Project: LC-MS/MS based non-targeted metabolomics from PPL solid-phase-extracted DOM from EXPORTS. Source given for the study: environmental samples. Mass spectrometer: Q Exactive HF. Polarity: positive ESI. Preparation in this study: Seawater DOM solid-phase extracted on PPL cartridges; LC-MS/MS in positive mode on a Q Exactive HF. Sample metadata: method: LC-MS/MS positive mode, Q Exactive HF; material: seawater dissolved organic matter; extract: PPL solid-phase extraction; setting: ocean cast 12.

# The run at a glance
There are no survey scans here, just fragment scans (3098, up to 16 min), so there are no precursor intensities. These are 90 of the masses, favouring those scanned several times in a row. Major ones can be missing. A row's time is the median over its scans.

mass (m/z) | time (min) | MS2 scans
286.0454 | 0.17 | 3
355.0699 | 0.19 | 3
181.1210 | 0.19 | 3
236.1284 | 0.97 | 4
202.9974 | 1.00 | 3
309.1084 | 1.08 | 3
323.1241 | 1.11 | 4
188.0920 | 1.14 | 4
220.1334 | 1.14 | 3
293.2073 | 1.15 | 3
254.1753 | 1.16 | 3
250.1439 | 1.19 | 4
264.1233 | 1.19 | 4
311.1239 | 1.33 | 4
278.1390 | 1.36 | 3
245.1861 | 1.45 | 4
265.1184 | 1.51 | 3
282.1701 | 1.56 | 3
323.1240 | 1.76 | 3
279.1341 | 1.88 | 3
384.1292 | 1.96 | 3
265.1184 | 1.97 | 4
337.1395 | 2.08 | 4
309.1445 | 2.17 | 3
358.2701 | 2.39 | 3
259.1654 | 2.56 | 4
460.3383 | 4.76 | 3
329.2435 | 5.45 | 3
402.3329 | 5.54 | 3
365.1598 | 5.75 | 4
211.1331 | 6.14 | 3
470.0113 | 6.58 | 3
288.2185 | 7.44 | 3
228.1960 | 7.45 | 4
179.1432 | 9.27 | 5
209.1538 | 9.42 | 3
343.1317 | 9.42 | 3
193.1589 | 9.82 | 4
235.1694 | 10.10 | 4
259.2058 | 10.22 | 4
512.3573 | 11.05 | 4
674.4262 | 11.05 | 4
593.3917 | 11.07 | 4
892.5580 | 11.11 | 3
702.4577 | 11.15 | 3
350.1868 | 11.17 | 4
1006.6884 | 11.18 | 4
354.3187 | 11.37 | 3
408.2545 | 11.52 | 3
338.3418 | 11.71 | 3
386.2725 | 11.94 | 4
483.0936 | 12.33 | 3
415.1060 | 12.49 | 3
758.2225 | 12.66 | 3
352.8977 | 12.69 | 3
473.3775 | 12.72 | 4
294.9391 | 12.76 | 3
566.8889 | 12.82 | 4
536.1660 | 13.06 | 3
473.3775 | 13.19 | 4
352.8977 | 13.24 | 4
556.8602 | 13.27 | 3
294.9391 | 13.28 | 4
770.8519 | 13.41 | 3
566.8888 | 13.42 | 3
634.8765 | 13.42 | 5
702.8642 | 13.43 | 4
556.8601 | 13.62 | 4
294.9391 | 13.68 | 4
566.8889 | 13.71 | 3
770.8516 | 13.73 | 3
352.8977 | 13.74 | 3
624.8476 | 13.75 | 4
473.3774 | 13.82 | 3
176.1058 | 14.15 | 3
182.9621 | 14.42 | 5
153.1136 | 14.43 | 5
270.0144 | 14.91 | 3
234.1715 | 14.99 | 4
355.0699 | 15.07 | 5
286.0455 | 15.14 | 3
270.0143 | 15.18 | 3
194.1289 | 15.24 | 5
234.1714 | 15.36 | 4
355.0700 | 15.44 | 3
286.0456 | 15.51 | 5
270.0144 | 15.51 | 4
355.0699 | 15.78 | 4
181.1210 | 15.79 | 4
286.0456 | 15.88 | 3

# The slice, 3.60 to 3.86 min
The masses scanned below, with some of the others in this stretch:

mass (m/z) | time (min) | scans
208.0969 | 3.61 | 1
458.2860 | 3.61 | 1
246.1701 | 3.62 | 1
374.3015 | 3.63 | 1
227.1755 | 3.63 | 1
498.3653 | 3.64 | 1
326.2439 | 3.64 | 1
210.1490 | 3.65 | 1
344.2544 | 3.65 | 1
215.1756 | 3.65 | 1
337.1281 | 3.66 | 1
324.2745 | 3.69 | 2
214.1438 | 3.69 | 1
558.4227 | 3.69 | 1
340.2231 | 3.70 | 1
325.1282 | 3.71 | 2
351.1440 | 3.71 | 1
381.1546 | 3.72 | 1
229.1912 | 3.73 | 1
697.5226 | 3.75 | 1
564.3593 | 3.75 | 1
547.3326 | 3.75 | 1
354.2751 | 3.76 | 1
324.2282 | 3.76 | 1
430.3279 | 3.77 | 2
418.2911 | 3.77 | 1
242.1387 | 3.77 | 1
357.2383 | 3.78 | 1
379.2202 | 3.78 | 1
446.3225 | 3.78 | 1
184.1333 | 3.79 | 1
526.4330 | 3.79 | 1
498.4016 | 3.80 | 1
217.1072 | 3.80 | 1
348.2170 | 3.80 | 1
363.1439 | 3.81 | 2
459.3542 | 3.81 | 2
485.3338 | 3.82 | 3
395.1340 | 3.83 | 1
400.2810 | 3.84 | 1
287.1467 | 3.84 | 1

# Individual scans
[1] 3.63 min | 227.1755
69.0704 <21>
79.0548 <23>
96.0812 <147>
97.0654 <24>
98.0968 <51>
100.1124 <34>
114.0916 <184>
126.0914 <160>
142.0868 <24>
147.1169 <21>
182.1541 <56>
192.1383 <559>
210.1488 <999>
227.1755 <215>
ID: Likely formula C12H22N2O2 ([M+H]+, ion C12H23N2O2+).

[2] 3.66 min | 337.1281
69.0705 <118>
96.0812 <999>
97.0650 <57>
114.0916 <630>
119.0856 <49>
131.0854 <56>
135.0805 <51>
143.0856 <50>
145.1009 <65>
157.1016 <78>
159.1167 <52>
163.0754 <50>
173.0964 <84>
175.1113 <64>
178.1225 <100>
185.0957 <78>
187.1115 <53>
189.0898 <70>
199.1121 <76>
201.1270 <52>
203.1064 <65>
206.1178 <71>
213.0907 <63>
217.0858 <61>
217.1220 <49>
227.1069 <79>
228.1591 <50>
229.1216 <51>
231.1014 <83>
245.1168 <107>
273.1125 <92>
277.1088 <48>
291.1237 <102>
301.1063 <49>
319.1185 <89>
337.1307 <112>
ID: Composition C17H21O7+; not identified further. A better scan would help confirm this. Much of the strong signal is not assigned to this ion.

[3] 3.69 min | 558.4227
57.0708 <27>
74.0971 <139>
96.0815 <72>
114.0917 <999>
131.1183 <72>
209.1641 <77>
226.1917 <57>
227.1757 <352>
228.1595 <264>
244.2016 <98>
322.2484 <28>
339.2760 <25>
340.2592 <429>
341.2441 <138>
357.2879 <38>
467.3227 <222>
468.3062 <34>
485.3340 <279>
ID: Fragments: 485.3340 C24H45N4O6+, 227.1757 C12H23N2O2+, 114.0917 C6H12NO+. Ion formula probably C28H56N5O6+.
Chance of each structure for C28H52N4O6 [M+NH4]+: CC(C)(C)OC(=O)CCCCC(=O)NCCCCCC(=O)NCCCCCC(=O)NCCCCCC(N)=O (in silico): 13%; none of these: 87%

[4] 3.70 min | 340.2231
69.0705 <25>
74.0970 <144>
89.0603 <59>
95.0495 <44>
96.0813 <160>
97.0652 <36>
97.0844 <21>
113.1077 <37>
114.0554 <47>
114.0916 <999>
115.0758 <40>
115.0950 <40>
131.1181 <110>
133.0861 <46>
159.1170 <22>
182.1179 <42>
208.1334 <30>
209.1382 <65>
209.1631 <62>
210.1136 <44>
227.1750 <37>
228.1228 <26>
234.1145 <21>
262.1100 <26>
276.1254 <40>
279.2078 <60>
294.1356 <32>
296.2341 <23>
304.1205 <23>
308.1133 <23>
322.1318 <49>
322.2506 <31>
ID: Assigned product ions: 114.0916 C6H12NO+, 96.0813 C6H10N+. Likely formula C17H29N3O4 ([M+H]+, ion C17H30N3O4+).

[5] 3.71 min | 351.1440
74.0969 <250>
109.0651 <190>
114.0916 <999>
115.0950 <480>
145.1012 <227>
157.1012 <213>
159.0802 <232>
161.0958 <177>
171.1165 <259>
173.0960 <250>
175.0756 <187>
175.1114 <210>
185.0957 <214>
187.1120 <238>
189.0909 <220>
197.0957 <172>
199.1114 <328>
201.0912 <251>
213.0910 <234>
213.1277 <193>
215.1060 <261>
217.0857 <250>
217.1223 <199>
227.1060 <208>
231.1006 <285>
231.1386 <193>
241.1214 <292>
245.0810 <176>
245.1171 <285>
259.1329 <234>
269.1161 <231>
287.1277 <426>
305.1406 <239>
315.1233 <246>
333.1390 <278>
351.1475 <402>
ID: Ion formula probably C18H23O7+. This ion alone may not settle the call.

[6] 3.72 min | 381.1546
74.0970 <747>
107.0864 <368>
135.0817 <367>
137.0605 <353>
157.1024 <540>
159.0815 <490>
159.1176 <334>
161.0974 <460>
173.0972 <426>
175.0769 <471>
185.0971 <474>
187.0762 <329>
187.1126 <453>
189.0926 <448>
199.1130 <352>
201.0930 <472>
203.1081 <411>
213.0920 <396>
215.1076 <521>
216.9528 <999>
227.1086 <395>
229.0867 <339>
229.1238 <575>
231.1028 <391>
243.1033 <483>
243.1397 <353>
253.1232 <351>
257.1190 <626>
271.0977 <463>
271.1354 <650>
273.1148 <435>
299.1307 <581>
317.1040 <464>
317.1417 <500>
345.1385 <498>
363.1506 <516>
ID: Peaks explained: 257.1190 C16H17O3+, 229.1238 C15H17O2+, 157.1024 C12H13+. Likely formula C19H24O8 ([M+H]+, ion C19H25O8+).
Chance of each structure for C19H24O8 [M+H]+: 8-Oxodiacetoxyscirpenol, CC(=O)OCC12CC(=O)C(C)=CC1OC1C(O)C(OC(C)=O)C2(C)C12CO2: 18%; 3,15-Diacetyldeoxynivalenol, CC(=O)OCC12C(C=C(C)C(=O)C1O)OC1C(OC(C)=O)CC2(C)C12CO2: 17%; CC(=O)OCC12C(C=C(C)C(=O)C1OC(C)=O)OC1C(O)CC2(C)C12CO2: 11%; CC(=O)OCC12C(C=C(C)C(=O)C1O)OC1CC(OC(C)=O)C2(C)C12CO2: 6%; none of these: 48%

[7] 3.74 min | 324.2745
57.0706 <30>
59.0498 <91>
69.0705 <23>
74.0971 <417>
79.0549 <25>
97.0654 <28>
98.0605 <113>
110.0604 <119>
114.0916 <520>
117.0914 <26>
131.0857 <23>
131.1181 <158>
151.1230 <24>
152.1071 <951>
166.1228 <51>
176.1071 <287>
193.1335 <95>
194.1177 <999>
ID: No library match. No formula scored well. Fragments with one fitting formula: 131.1181 C6H15N2O+, 114.0916 C6H12NO+, 110.0604 C6H8NO+, 98.0605 C5H8NO+, 74.0971 C4H12N+.

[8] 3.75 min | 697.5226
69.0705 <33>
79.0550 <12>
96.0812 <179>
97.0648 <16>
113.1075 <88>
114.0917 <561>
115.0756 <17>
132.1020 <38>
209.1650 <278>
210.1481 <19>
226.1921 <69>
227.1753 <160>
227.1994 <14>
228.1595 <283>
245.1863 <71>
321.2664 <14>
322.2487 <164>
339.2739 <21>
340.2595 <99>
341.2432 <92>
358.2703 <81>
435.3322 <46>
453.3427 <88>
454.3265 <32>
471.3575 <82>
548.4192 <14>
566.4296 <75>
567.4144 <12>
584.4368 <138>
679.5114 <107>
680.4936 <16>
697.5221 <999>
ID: Peaks explained: 228.1595 C12H22NO3+, 209.1650 C12H21N2O+, 114.0917 C6H12NO+. [M+H]+ of C36H68N6O7, probably NCCCCCC(=O)NCCCCCC(=O)NCCCCCC(=O)NCCCCCC(=O)NCCCCCC(=O)NCCCCCC(=O)O.
Chance of each structure for C36H68N6O7 [M+H]+: NCCCCCC(=O)NCCCCCC(=O)NCCCCCC(=O)NCCCCCC(=O)NCCCCCC(=O)NCCCCCC(=O)O: 79%; none of these: 21%

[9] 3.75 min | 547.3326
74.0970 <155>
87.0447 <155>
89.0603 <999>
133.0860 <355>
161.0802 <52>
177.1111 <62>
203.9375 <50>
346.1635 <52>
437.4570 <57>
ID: Peaks explained: 133.0860 C6H13O3+, 89.0603 C4H9O2+, 87.0447 C4H7O2+. [M+H]+ of C24H50O13, probably dodecaethylene glycol, OCCOCCOCCOCCOCCOCCOCCOCCOCCOCCOCCOCCO. Class: Organooxygen compounds.
Chance of each structure for C24H50O13 [M+H]+: dodecaethylene glycol, OCCOCCOCCOCCOCCOCCOCCOCCOCCOCCOCCOCCO: 82%; none of these: 18%

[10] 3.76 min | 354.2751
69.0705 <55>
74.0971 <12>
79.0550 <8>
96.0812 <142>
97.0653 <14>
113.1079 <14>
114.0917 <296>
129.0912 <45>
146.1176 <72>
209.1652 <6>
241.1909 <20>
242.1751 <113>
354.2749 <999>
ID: Peaks explained: 242.1751 C13H24NO3+, 146.1176 C7H16NO2+, 114.0917 C6H12NO+, 96.0812 C6H10N+. Ion formula probably C19H36N3O3+.

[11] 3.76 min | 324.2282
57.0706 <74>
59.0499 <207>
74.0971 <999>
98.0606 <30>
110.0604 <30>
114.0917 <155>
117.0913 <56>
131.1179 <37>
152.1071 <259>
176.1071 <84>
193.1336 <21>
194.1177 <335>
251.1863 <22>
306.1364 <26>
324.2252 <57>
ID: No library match. No formula scored well. Fragments with one fitting formula: 152.1071 C9H14NO+, 114.0917 C6H12NO+, 74.0971 C4H12N+, 59.0499 C3H7O+, 57.0706 C4H9+.

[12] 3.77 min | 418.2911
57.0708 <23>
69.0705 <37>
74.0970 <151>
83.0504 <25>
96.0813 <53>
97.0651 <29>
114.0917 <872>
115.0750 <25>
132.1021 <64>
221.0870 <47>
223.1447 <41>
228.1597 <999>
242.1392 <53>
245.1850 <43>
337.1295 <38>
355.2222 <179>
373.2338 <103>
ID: Ion formula probably C20H40N3O6+. This ion alone may not settle the call.

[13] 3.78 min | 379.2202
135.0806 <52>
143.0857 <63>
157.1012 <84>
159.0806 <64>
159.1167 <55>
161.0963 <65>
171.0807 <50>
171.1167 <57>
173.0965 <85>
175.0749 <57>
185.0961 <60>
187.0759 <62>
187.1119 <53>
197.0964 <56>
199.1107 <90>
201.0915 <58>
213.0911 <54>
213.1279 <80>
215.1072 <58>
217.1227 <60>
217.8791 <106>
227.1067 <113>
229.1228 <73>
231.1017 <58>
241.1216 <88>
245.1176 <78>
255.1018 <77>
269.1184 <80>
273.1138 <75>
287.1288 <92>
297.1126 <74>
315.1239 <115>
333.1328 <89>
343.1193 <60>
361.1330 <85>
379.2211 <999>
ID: Likely formula C18H32N2O5 ([M+Na]+, ion C18H32N2NaO5+). Class: Fatty Acyls. This ion alone may not settle the call.

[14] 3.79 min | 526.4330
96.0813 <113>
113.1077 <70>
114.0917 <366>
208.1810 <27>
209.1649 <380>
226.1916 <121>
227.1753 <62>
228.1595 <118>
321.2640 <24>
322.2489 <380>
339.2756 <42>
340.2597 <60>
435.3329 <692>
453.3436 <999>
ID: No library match. No formula scored well. Fragments with one fitting formula: 114.0917 C6H12NO+, 113.1077 C6H13N2+, 96.0813 C6H10N+.

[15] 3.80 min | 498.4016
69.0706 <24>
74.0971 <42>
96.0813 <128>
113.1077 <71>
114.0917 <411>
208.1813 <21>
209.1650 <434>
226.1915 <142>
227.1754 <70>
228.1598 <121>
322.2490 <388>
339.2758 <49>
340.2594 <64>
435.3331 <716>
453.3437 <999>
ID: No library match. No formula scored well. Fragments with one fitting formula: 114.0917 C6H12NO+, 113.1077 C6H13N2+, 96.0813 C6H10N+.

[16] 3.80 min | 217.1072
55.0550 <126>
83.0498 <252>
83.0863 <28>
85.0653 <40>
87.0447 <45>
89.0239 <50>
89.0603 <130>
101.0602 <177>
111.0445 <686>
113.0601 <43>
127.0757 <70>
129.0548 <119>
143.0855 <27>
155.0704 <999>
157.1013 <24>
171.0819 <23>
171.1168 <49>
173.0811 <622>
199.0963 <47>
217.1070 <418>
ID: Assigned ions: 173.0811 C8H13O4+, 155.0704 C8H11O3+, 111.0445 C6H7O2+, 83.0498 C5H7O+. Tentatively Lactone G (AA-DEG), O=C1CCCCC(=O)OCCOCCO1 or a related isomer (C10H16O5, [M+H]+).
Chance of each structure for C10H16O5 [M+H]+: Lactone G (AA-DEG), O=C1CCCCC(=O)OCCOCCO1: 39%; none of these: 61%

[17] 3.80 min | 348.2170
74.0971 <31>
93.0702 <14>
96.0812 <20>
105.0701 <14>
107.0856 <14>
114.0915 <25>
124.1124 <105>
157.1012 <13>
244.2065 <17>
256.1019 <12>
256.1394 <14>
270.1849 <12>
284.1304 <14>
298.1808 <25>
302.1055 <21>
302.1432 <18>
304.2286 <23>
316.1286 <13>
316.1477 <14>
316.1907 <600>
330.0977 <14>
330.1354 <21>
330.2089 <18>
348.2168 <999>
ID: Fragments: 124.1124 C8H14N+, 74.0971 C4H12N+. Likely formula C20H29NO4 ([M+H]+, ion C20H30NO4+).

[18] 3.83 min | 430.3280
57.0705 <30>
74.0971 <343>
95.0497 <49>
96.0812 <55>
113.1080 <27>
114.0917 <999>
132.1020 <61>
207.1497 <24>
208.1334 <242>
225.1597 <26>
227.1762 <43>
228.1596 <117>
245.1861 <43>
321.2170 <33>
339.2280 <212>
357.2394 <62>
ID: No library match. Candidate ion formulas, none certain: C22H44N3O5+, score 0.55. Top candidate: [M+H]+ of C22H43N3O5. Fragments with one fitting formula: 132.1020 C6H14NO2+, 114.0917 C6H12NO+, 96.0812 C6H10N+, 74.0971 C4H12N+.

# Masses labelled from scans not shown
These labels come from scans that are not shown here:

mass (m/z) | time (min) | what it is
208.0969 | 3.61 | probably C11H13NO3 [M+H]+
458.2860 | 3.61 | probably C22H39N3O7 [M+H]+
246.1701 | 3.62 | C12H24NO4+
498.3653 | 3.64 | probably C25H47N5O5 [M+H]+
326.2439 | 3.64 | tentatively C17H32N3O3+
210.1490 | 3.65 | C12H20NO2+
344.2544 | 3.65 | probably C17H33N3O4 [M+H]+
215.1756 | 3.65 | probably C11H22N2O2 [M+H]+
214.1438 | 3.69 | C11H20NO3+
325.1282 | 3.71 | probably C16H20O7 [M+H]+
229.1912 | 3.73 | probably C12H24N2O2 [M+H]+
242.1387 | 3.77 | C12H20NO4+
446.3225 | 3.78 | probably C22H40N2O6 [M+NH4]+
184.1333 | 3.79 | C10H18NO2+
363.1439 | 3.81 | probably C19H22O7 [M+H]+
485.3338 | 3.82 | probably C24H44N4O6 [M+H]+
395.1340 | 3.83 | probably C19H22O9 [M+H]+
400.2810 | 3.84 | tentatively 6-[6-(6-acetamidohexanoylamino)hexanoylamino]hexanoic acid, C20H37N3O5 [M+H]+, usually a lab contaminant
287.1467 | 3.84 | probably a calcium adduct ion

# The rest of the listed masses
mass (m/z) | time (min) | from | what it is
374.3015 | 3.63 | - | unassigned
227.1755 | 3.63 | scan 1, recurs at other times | probably C12H22N2O2 [M+H]+ (perhaps background, or a peak's tail)
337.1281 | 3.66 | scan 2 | probably C17H21O7+ (the spectrum may be mixed)
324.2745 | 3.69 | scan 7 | unassigned
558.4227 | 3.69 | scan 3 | tentatively C28H56N5O6+
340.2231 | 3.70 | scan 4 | probably C17H29N3O4 [M+H]+
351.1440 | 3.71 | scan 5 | tentatively C18H23O7+
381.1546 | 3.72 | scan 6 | probably C19H24O8 [M+H]+
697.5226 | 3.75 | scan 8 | likely NCCCCCC(=O)NCCCCCC(=O)NCCCCCC(=O)NCCCCCC(=O)NCCCCCC(=O)NCCCCCC(=O)O, C36H68N6O7 [M+H]+, usually a lab contaminant
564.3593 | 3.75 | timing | probably [M+NH4]+ of the molecule that gives 547.3326 (likely dodecaethylene glycol), usually a lab contaminant
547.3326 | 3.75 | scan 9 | likely dodecaethylene glycol, C24H50O13 [M+H]+, usually a lab contaminant
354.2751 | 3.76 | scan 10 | tentatively C19H36N3O3+
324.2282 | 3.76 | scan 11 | unassigned
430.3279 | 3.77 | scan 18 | unassigned
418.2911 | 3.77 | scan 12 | tentatively C20H40N3O6+
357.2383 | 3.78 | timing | probably [M+H]+ of the molecule that gives 379.2202 (C18H32N2O5)
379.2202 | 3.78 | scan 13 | probably C18H32N2O5 [M+Na]+
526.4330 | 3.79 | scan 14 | unassigned
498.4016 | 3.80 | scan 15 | unassigned
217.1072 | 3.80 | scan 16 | tentatively Lactone G (AA-DEG) or an isomer, C10H16O5 [M+H]+, usually a lab contaminant
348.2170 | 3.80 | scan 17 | probably C20H29NO4 [M+H]+
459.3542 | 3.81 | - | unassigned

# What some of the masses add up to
- At 3.75 min, 2 masses probably come from one molecule, likely dodecaethylene glycol (C24H50O13), usually a lab contaminant: 547.3326 [M+H]+ and 564.3593 [M+NH4]+.
- At 3.78 min, 2 masses probably come from one molecule, C18H32N2O5: 379.2202 [M+Na]+ and 357.2383 [M+H]+.